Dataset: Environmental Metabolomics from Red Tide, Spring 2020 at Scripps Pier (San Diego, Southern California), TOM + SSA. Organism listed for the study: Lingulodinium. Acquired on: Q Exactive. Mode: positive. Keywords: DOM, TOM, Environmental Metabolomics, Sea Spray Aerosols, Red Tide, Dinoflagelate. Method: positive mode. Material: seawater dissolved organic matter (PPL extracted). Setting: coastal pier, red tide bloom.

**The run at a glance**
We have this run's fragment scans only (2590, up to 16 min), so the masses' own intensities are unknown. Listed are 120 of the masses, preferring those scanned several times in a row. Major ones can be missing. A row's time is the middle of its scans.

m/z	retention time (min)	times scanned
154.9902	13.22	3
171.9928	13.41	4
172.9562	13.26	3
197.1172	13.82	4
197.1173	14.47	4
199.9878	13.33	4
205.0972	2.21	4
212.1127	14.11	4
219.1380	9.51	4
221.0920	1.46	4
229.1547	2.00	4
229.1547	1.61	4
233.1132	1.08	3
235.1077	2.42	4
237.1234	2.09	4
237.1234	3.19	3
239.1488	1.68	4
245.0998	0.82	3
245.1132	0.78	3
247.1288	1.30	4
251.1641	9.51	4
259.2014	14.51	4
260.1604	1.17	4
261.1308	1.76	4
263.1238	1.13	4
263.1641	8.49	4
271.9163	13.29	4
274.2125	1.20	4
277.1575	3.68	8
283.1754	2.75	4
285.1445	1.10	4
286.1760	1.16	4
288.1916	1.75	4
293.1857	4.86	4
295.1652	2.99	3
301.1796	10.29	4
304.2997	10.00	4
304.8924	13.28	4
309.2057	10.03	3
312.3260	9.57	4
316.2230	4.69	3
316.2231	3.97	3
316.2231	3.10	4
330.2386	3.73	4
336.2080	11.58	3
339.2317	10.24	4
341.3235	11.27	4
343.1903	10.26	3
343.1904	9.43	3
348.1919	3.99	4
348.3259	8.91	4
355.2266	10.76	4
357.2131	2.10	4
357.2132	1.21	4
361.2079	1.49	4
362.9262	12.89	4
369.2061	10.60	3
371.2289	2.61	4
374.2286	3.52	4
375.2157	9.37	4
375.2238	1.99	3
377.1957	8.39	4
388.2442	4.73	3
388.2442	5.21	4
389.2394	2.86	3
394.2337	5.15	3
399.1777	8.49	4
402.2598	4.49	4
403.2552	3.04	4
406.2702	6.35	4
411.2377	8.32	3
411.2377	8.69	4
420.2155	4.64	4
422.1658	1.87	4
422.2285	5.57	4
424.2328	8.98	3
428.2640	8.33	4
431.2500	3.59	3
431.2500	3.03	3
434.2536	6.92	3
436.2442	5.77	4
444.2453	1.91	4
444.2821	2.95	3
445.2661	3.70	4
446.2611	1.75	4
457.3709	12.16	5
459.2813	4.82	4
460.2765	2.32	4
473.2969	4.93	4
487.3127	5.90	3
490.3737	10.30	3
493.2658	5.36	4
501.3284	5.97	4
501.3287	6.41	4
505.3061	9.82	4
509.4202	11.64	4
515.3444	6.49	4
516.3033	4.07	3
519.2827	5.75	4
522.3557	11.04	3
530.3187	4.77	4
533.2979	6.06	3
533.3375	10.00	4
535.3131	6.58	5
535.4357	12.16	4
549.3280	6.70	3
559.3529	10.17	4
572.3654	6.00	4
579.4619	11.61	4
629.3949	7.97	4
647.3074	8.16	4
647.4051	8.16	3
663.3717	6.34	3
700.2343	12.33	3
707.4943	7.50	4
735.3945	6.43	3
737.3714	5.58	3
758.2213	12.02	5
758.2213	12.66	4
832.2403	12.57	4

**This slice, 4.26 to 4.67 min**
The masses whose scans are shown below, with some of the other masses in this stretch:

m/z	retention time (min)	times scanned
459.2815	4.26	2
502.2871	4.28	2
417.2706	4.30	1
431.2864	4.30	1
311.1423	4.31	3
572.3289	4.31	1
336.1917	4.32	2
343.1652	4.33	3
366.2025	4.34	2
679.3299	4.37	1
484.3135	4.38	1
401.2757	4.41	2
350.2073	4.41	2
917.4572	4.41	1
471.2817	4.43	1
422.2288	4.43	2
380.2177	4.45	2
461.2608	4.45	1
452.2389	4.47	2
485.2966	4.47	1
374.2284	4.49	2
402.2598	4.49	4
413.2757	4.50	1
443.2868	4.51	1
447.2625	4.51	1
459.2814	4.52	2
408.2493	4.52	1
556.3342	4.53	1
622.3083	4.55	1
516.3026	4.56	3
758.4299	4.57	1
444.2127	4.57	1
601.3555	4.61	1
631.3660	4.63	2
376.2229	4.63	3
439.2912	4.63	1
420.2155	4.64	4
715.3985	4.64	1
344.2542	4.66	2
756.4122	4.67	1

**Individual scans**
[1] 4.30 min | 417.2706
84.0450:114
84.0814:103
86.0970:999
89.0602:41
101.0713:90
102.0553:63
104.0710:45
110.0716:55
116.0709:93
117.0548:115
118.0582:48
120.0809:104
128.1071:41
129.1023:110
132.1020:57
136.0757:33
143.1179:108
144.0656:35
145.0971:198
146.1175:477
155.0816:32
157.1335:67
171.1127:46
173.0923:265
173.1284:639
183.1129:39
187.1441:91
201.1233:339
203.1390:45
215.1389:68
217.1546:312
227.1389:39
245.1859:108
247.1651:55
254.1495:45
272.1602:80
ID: Ion C19H37N4O6+, likely [M+H]+ of C19H36N4O6; structure open. (p = 0.81).
Peaks:
  272.1602 C12H22N3O4+
  254.1495 C12H20N3O3+
  247.1651 C11H23N2O4+
  245.1859 C12H25N2O3+
  217.1546 C10H21N2O3+
  215.1389 C10H19N2O3+
  203.1390 C9H19N2O3+
  201.1233 C9H17N2O3+
  187.1441 C9H19N2O2+
  173.1284 C8H17N2O2+
  173.0923 C7H13N2O3+
  171.1127 C8H15N2O2+
  157.1335 C8H17N2O+
  146.1175 C7H16NO2+
  145.0971 C6H13N2O2+
  143.1179 C7H15N2O+
  132.1020 C6H14NO2+
  128.1071 C7H14NO+
  117.0548 C5H9O3+
  116.0709 C5H10NO2+
  110.0716 C5H8N3+
  104.0710 C4H10NO2+
  102.0553 C4H8NO2+
  101.0713 C4H9N2O+
  89.0602 C4H9O2+
  86.0970 C5H12N+
  84.0814 C5H10N+
  84.0450 C4H6NO+

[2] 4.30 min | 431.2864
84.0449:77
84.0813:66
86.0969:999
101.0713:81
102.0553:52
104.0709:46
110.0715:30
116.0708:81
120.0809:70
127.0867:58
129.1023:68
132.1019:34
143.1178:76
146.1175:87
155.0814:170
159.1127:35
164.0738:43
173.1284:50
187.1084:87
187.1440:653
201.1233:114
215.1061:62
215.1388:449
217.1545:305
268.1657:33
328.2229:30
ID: Ion C20H39N4O6+, likely [M+H]+ of C20H38N4O6; structure open. A better scan would help confirm this. (p = 0.88).
Peaks:
  217.1545 C10H21N2O3+
  215.1388 C10H19N2O3+
  215.1061 C14H15O2+
  201.1233 C9H17N2O3+
  187.1440 C9H19N2O2+
  187.1084 C8H15N2O3+
  173.1284 C8H17N2O2+
  155.0814 C7H11N2O2+
  146.1175 C7H16NO2+
  143.1178 C7H15N2O+
  127.0867 C6H11N2O+
  116.0708 C5H10NO2+
  104.0709 C4H10NO2+
  102.0553 C4H8NO2+
  101.0713 C4H9N2O+
  86.0969 C5H12N+
  84.0813 C5H10N+
  84.0449 C4H6NO+

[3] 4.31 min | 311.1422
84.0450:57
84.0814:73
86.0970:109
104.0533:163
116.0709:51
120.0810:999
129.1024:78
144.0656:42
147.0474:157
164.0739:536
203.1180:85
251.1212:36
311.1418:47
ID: Likely COC(=O)C(CCSC)NC(=O)C(N)Cc1ccccc1 or a close isomer (C15H22N2O3S, [M+H]+). (p = 0.73). Likely class: Carboxylic acids and derivatives.
Peaks:
  311.1418 C15H23N2O3S+ precursor
  203.1180 C12H15N2O+
  164.0739 C6H14NO2S+
  147.0474 C6H11O2S+
  144.0656 C6H10NO3+
  116.0709 C5H10NO2+
  104.0533 C4H10NS+
  86.0970 C5H12N+
  84.0814 C5H10N+
  84.0450 C4H6NO+

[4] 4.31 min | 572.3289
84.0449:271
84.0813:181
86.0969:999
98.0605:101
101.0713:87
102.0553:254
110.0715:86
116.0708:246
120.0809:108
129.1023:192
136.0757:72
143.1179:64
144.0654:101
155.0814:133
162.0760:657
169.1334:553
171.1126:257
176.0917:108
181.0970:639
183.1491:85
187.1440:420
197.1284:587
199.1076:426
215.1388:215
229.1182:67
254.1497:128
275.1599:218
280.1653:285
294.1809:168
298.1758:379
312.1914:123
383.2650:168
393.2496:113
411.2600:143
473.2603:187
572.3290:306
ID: Ion C26H46N5O9+, likely [M+H]+ of C26H45N5O9; structure open. (p = 0.91).
Peaks:
  572.3290 C26H46N5O9+ precursor
  473.2603 C21H37N4O8+ loss of C5H9NO
  312.1914 C15H26N3O4+
  298.1758 C14H24N3O4+
  294.1809 C15H24N3O3+
  280.1653 C14H22N3O3+
  275.1599 C12H23N2O5+
  254.1497 C12H20N3O3+
  229.1182 C10H17N2O4+
  215.1388 C10H19N2O3+
  199.1076 C9H15N2O3+
  197.1284 C10H17N2O2+
  187.1440 C9H19N2O2+
  183.1491 C10H19N2O+
  181.0970 C9H13N2O2+
  176.0917 C7H14NO4+
  171.1126 C8H15N2O2+
  169.1334 C9H17N2O+
  162.0760 C6H12NO4+
  155.0814 C7H11N2O2+
  144.0654 C6H10NO3+
  143.1179 C7H15N2O+
  136.0757 C8H10NO+
  116.0708 C5H10NO2+
  110.0715 C5H8N3+
  102.0553 C4H8NO2+
  101.0713 C4H9N2O+
  98.0605 C5H8NO+
  86.0969 C5H12N+
  84.0813 C5H10N+
  84.0449 C4H6NO+

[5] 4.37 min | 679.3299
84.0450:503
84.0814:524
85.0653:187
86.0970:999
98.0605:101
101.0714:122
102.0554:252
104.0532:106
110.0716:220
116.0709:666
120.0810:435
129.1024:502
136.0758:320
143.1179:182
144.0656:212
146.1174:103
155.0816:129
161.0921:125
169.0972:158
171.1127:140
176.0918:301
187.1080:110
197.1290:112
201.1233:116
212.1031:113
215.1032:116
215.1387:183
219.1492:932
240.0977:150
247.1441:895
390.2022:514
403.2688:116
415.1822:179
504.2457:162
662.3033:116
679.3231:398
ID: Ion C31H47N6O11+, likely [M+H]+ of C31H46N6O11; structure open. (p = 0.97).
Peaks:
  679.3231 C31H47N6O11+ precursor
  662.3033 C31H44N5O11+ loss of NH3
  415.1822 C17H27N4O8+
  403.2688 C21H39O7+
  390.2022 C20H28N3O5+
  247.1441 C14H19N2O2+
  240.0977 C10H14N3O4+
  219.1492 C13H19N2O+
  215.1387 C10H19N2O3+
  212.1031 C9H14N3O3+
  201.1233 C9H17N2O3+
  197.1290 C10H17N2O2+
  187.1080 C8H15N2O3+
  176.0918 C7H14NO4+
  171.1127 C8H15N2O2+
  169.0972 C8H13N2O2+
  161.0921 C6H13N2O3+
  155.0816 C7H11N2O2+
  146.1174 C7H16NO2+
  144.0656 C6H10NO3+
  143.1179 C7H15N2O+
  136.0758 C8H10NO+
  116.0709 C5H10NO2+
  110.0716 C5H8N3+
  102.0554 C4H8NO2+
  101.0714 C4H9N2O+
  98.0605 C5H8NO+
  86.0970 C5H12N+
  85.0653 C5H9O+
  84.0814 C5H10N+
  84.0450 C4H6NO+

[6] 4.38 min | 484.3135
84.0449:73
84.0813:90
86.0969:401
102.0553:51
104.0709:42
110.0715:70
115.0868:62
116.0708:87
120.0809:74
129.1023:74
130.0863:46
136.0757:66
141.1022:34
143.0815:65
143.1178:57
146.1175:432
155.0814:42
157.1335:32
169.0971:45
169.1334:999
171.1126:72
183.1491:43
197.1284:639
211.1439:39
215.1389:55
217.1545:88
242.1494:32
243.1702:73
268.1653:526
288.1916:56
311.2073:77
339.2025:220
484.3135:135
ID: Ion C23H42N5O6+, likely [M+H]+ of C23H41N5O6; structure open. (p = 0.82).
Peaks:
  484.3135 C23H42N5O6+ precursor
  339.2025 C16H27N4O4+
  311.2073 C15H27N4O3+
  288.1916 C13H26N3O4+
  268.1653 C13H22N3O3+
  243.1702 C12H23N2O3+
  217.1545 C10H21N2O3+
  215.1389 C10H19N2O3+
  197.1284 C10H17N2O2+
  183.1491 C10H19N2O+
  171.1126 C8H15N2O2+
  169.1334 C9H17N2O+
  169.0971 C8H13N2O2+
  155.0814 C7H11N2O2+
  146.1175 C7H16NO2+
  143.1178 C7H15N2O+
  143.0815 C6H11N2O2+
  136.0757 C8H10NO+
  130.0863 C6H12NO2+
  116.0708 C5H10NO2+
  115.0868 C5H11N2O+
  110.0715 C5H8N3+
  104.0709 C4H10NO2+
  102.0553 C4H8NO2+
  86.0969 C5H12N+
  84.0813 C5H10N+
  84.0449 C4H6NO+

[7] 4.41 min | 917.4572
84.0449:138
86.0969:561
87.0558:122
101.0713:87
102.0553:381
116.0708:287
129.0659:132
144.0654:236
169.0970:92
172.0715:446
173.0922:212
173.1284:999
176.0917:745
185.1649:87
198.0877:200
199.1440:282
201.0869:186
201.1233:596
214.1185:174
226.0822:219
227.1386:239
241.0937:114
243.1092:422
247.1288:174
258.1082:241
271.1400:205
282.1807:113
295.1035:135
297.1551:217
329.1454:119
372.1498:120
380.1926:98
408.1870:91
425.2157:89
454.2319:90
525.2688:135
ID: Small ions: 173.1284 C8H17N2O2+, 173.0922 C7H13N2O3+, 172.0715 C6H10N3O3+, 169.0970 C8H13N2O2+, 144.0654 C6H10NO3+, 129.0659 C5H9N2O2+, 116.0708 C5H10NO2+, 102.0553 C4H8NO2+, 101.0713 C4H9N2O+, 87.0558 C3H7N2O+, 86.0969 C5H12N+, 84.0449 C4H6NO+.

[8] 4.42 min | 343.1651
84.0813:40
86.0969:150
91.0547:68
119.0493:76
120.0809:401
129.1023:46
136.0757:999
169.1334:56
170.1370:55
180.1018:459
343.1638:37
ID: Level 3: related to the [M+H]+ ion of Tyr-Phe, NC(Cc1ccc(O)cc1)C(=O)NC(Cc1ccccc1)C(=O)O, with +CH2 (+14.0157 Da). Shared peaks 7, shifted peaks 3. Formula C19H22N2O4, [M+H]+. The link is tentative.
Peaks:
  343.1638 C19H23N2O4+ precursor
  180.1018 C10H14NO2+
  136.0757 C8H10NO+
  119.0493 C8H7O+
  91.0547 C7H7+
  86.0969 C5H12N+

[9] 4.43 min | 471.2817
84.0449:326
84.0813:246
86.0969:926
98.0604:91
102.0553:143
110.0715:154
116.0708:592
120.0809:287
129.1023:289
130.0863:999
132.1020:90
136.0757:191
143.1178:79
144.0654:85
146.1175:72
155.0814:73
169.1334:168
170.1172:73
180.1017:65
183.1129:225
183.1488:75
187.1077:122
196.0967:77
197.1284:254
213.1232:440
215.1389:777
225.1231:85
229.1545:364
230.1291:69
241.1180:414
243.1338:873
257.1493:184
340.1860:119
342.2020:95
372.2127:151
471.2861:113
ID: Ion C22H39N4O7+, likely [M+H]+ of C22H38N4O7; structure open. (p = 0.94).
Peaks:
  471.2861 C22H39N4O7+ precursor
  372.2127 C17H30N3O6+ loss of C5H9NO
  342.2020 C16H28N3O5+
  340.1860 C16H26N3O5+
  257.1493 C12H21N2O4+
  243.1338 C11H19N2O4+
  241.1180 C11H17N2O4+
  230.1291 C13H16N3O+
  229.1545 C11H21N2O3+
  225.1231 C11H17N2O3+
  215.1389 C10H19N2O3+
  213.1232 C10H17N2O3+
  197.1284 C10H17N2O2+
  196.0967 C10H14NO3+
  187.1077 C8H15N2O3+
  183.1488 C10H19N2O+
  183.1129 C9H15N2O2+
  180.1017 C10H14NO2+
  170.1172 C9H16NO2+
  169.1334 C9H17N2O+
  155.0814 C7H11N2O2+
  146.1175 C7H16NO2+
  144.0654 C6H10NO3+
  143.1178 C7H15N2O+
  136.0757 C8H10NO+
  132.1020 C6H14NO2+
  130.0863 C6H12NO2+
  116.0708 C5H10NO2+
  110.0715 C5H8N3+
  102.0553 C4H8NO2+
  98.0604 C5H8NO+
  86.0969 C5H12N+
  84.0813 C5H10N+
  84.0449 C4H6NO+

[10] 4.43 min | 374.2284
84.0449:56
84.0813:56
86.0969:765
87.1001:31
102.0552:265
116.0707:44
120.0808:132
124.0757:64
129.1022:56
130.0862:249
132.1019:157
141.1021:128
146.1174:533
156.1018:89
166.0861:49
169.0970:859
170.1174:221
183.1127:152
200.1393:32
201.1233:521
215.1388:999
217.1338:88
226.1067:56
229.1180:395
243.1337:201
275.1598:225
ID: Ion C17H32N3O6+, likely [M+H]+ of C17H31N3O6; structure open. (p = 0.96).
Peaks:
  275.1598 C12H23N2O5+ loss of C5H9NO
  243.1337 C11H19N2O4+
  229.1180 C10H17N2O4+
  226.1067 C11H16NO4+
  215.1388 C10H19N2O3+
  201.1233 C9H17N2O3+
  183.1127 C9H15N2O2+
  170.1174 C9H16NO2+
  169.0970 C8H13N2O2+
  166.0861 C9H12NO2+
  156.1018 C8H14NO2+
  146.1174 C7H16NO2+
  141.1021 C7H13N2O+
  132.1019 C6H14NO2+
  130.0862 C6H12NO2+
  124.0757 C7H10NO+
  116.0707 C5H10NO2+
  102.0552 C4H8NO2+
  86.0969 C5H12N+
  84.0813 C5H10N+
  84.0449 C4H6NO+

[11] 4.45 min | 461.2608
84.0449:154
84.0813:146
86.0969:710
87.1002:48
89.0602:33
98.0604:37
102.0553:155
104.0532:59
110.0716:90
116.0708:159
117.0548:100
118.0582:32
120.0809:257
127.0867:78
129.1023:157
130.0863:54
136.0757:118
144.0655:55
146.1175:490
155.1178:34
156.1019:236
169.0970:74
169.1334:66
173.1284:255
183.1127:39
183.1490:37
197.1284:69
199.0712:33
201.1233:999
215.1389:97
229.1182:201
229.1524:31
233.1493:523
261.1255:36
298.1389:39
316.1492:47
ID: Small ions: 173.1284 C8H17N2O2+, 169.1334 C9H17N2O+, 169.0970 C8H13N2O2+, 156.1019 C8H14NO2+, 146.1175 C7H16NO2+, 144.0655 C6H10NO3+, 136.0757 C8H10NO+, 130.0863 C6H12NO2+, 127.0867 C6H11N2O+, 117.0548 C5H9O3+, 116.0708 C5H10NO2+, 110.0716 C5H8N3+, 102.0553 C4H8NO2+, 86.0969 C5H12N+. Often a marker: 86.0969 (leucine or isoleucine immonium); isomers are possible. Tentative formulas, best first: C20H37N4O8+ 0.11.

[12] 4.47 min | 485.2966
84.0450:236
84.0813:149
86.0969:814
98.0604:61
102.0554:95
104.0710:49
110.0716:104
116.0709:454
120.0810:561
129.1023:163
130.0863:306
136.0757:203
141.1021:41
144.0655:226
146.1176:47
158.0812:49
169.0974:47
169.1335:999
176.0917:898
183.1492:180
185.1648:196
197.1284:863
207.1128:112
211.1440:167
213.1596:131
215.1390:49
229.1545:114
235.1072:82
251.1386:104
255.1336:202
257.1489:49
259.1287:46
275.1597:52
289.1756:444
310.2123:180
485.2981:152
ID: Ion formula probably C23H41N4O7+. This ion alone may not settle the call. (p = 0.60).
Peaks:
  485.2981 C23H41N4O7+ precursor
  310.2123 C16H28N3O3+
  289.1756 C13H25N2O5+
  275.1597 C12H23N2O5+
  259.1287 C11H19N2O5+
  257.1489 C12H21N2O4+
  255.1336 C12H19N2O4+
  251.1386 C13H19N2O3+
  235.1072 C12H15N2O3+
  229.1545 C11H21N2O3+
  215.1390 C10H19N2O3+
  213.1596 C11H21N2O2+
  211.1440 C11H19N2O2+
  207.1128 C11H15N2O2+
  197.1284 C10H17N2O2+
  185.1648 C10H21N2O+
  183.1492 C10H19N2O+
  176.0917 C7H14NO4+
  169.1335 C9H17N2O+
  169.0974 C8H13N2O2+
  158.0812 C7H12NO3+
  146.1176 C7H16NO2+
  144.0655 C6H10NO3+
  141.1021 C7H13N2O+
  136.0757 C8H10NO+
  130.0863 C6H12NO2+
  116.0709 C5H10NO2+
  110.0716 C5H8N3+
  104.0710 C4H10NO2+
  102.0554 C4H8NO2+
  98.0604 C5H8NO+
  86.0969 C5H12N+
  84.0813 C5H10N+
  84.0450 C4H6NO+

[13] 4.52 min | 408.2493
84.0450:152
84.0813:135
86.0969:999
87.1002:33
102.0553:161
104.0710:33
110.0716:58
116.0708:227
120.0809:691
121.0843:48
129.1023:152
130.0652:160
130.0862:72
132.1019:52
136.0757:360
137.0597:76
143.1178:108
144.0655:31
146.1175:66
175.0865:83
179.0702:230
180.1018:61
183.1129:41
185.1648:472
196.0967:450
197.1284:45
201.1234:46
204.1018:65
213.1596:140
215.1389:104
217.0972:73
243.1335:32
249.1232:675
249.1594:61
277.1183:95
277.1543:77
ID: Ion C21H34N3O5+, likely [M+H]+ of C21H33N3O5; structure open. (p = 0.97). Likely class: Polypeptides.
Peaks:
  277.1543 C15H21N2O3+
  277.1183 C14H17N2O4+
  249.1594 C14H21N2O2+
  249.1232 C13H17N2O3+
  217.0972 C12H13N2O2+
  215.1389 C10H19N2O3+
  213.1596 C11H21N2O2+
  204.1018 C12H14NO2+
  201.1234 C9H17N2O3+
  197.1284 C10H17N2O2+
  196.0967 C10H14NO3+
  185.1648 C10H21N2O+
  183.1129 C9H15N2O2+
  180.1018 C10H14NO2+
  179.0702 C10H11O3+
  175.0865 C10H11N2O+
  146.1175 C7H16NO2+
  143.1178 C7H15N2O+
  137.0597 C8H9O2+
  136.0757 C8H10NO+
  132.1019 C6H14NO2+
  130.0862 C6H12NO2+
  130.0652 C9H8N+
  116.0708 C5H10NO2+
  110.0716 C5H8N3+
  102.0553 C4H8NO2+
  86.0969 C5H12N+
  84.0813 C5H10N+
  84.0450 C4H6NO+

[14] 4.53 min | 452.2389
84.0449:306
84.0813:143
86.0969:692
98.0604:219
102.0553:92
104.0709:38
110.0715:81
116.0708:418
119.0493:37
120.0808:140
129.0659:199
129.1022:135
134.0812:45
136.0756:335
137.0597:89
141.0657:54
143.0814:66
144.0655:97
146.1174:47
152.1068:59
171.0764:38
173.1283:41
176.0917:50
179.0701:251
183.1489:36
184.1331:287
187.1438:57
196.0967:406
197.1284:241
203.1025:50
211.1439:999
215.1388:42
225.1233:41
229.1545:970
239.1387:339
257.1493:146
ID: Ion C22H34N3O7+, likely [M+H]+ of C22H33N3O7; structure open. (p = 0.98). Likely class: Polypeptides.
Peaks:
  257.1493 C12H21N2O4+
  239.1387 C12H19N2O3+
  229.1545 C11H21N2O3+
  225.1233 C11H17N2O3+
  215.1388 C10H19N2O3+
  211.1439 C11H19N2O2+
  203.1025 C8H15N2O4+
  197.1284 C10H17N2O2+
  196.0967 C10H14NO3+
  187.1438 C9H19N2O2+
  184.1331 C10H18NO2+
  179.0701 C10H11O3+
  176.0917 C7H14NO4+
  173.1283 C8H17N2O2+
  152.1068 C9H14NO+
  146.1174 C7H16NO2+
  144.0655 C6H10NO3+
  143.0814 C6H11N2O2+
  141.0657 C6H9N2O2+
  137.0597 C8H9O2+
  136.0756 C8H10NO+
  134.0812 C5H12NO3+
  129.0659 C5H9N2O2+
  116.0708 C5H10NO2+
  110.0715 C5H8N3+
  102.0553 C4H8NO2+
  98.0604 C5H8NO+
  86.0969 C5H12N+
  84.0813 C5H10N+
  84.0449 C4H6NO+

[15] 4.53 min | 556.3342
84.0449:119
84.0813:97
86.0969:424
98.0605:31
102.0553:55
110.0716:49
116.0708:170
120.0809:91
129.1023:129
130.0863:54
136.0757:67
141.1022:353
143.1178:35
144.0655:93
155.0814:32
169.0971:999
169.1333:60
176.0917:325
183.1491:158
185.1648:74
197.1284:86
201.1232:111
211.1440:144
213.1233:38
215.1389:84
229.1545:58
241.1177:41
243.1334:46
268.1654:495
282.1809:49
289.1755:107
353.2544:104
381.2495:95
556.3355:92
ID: Precursor loses C8H13NO5 to 353.2544. Small ions: 169.1333 C9H17N2O+, 169.0971 C8H13N2O2+, 144.0655 C6H10NO3+, 141.1022 C7H13N2O+, 136.0757 C8H10NO+, 130.0863 C6H12NO2+, 116.0708 C5H10NO2+, 102.0553 C4H8NO2+, 86.0969 C5H12N+, 84.0813 C5H10N+, 84.0449 C4H6NO+. Often a marker: 86.0969 (leucine or isoleucine immonium); isomers are possible. Tentative formulas, best first: C26H46N5O8+ 0.29.

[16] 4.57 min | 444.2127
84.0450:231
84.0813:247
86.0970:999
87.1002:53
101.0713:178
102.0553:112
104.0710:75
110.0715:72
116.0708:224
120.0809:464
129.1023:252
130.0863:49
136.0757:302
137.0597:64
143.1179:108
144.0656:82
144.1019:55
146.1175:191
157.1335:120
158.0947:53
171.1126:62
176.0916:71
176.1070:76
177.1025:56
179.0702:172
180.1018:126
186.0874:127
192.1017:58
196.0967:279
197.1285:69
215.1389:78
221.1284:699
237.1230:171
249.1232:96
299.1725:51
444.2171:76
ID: Ion C23H30N3O6+, likely [M+H]+ of C23H29N3O6; structure open. (p = 0.99).
Peaks:
  444.2171 C23H30N3O6+ precursor
  249.1232 C13H17N2O3+
  237.1230 C12H17N2O3+
  221.1284 C12H17N2O2+
  215.1389 C10H19N2O3+
  197.1285 C10H17N2O2+
  196.0967 C10H14NO3+
  192.1017 C11H14NO2+
  186.0874 C7H12N3O3+
  180.1018 C10H14NO2+
  179.0702 C10H11O3+
  177.1025 C10H13N2O+
  176.1070 C11H14NO+
  176.0916 C7H14NO4+
  171.1126 C8H15N2O2+
  157.1335 C8H17N2O+
  146.1175 C7H16NO2+
  144.1019 C7H14NO2+
  144.0656 C6H10NO3+
  143.1179 C7H15N2O+
  137.0597 C8H9O2+
  136.0757 C8H10NO+
  130.0863 C6H12NO2+
  116.0708 C5H10NO2+
  110.0715 C5H8N3+
  104.0710 C4H10NO2+
  102.0553 C4H8NO2+
  101.0713 C4H9N2O+
  86.0970 C5H12N+
  84.0813 C5H10N+
  84.0450 C4H6NO+

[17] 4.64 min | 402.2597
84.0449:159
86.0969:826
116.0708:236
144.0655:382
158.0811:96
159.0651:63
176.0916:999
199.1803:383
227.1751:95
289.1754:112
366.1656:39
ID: Ion C19H36N3O6+, likely [M+H]+ of C19H35N3O6; structure open. (p = 0.99). Likely class: Polypeptides.
Peaks:
  289.1754 C13H25N2O5+
  227.1751 C12H23N2O2+
  199.1803 C11H23N2O+
  176.0916 C7H14NO4+
  159.0651 C7H11O4+
  158.0811 C7H12NO3+
  144.0655 C6H10NO3+
  116.0708 C5H10NO2+
  86.0969 C5H12N+
  84.0449 C4H6NO+

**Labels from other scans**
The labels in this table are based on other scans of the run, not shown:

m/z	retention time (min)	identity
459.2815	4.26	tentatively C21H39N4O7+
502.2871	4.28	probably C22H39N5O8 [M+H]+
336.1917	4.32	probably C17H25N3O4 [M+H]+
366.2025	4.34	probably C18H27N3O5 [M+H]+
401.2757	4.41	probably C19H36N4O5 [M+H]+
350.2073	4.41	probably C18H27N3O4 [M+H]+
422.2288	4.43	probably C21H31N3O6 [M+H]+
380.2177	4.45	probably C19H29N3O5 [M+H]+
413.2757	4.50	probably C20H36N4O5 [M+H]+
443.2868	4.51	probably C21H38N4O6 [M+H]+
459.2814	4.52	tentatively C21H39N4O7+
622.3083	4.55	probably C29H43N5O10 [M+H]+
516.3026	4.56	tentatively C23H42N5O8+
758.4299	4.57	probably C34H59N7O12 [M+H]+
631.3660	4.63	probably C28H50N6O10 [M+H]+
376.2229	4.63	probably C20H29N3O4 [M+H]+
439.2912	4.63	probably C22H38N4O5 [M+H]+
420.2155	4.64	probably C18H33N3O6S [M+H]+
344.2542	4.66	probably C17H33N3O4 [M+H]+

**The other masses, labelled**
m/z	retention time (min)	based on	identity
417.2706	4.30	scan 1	probably C19H36N4O6 [M+H]+
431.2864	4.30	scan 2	probably C20H38N4O6 [M+H]+
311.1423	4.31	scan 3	likely COC(=O)C(CCSC)NC(=O)C(N)Cc1ccccc1 or an isomer, C15H22N2O3S [M+H]+
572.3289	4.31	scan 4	probably C26H45N5O9 [M+H]+
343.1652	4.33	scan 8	probably C19H22N2O4 [M+H]+
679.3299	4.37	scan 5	probably C31H46N6O11 [M+H]+
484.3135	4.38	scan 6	probably C23H41N5O6 [M+H]+
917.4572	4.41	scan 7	unassigned
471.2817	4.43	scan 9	probably C22H38N4O7 [M+H]+
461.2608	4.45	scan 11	unassigned
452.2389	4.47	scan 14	probably C22H33N3O7 [M+H]+
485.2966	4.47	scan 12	tentatively C23H41N4O7+
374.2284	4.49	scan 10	probably C17H31N3O6 [M+H]+
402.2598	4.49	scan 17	probably C19H35N3O6 [M+H]+
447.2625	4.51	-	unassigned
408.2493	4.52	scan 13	probably C21H33N3O5 [M+H]+
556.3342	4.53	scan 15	unassigned
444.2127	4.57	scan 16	probably C23H29N3O6 [M+H]+
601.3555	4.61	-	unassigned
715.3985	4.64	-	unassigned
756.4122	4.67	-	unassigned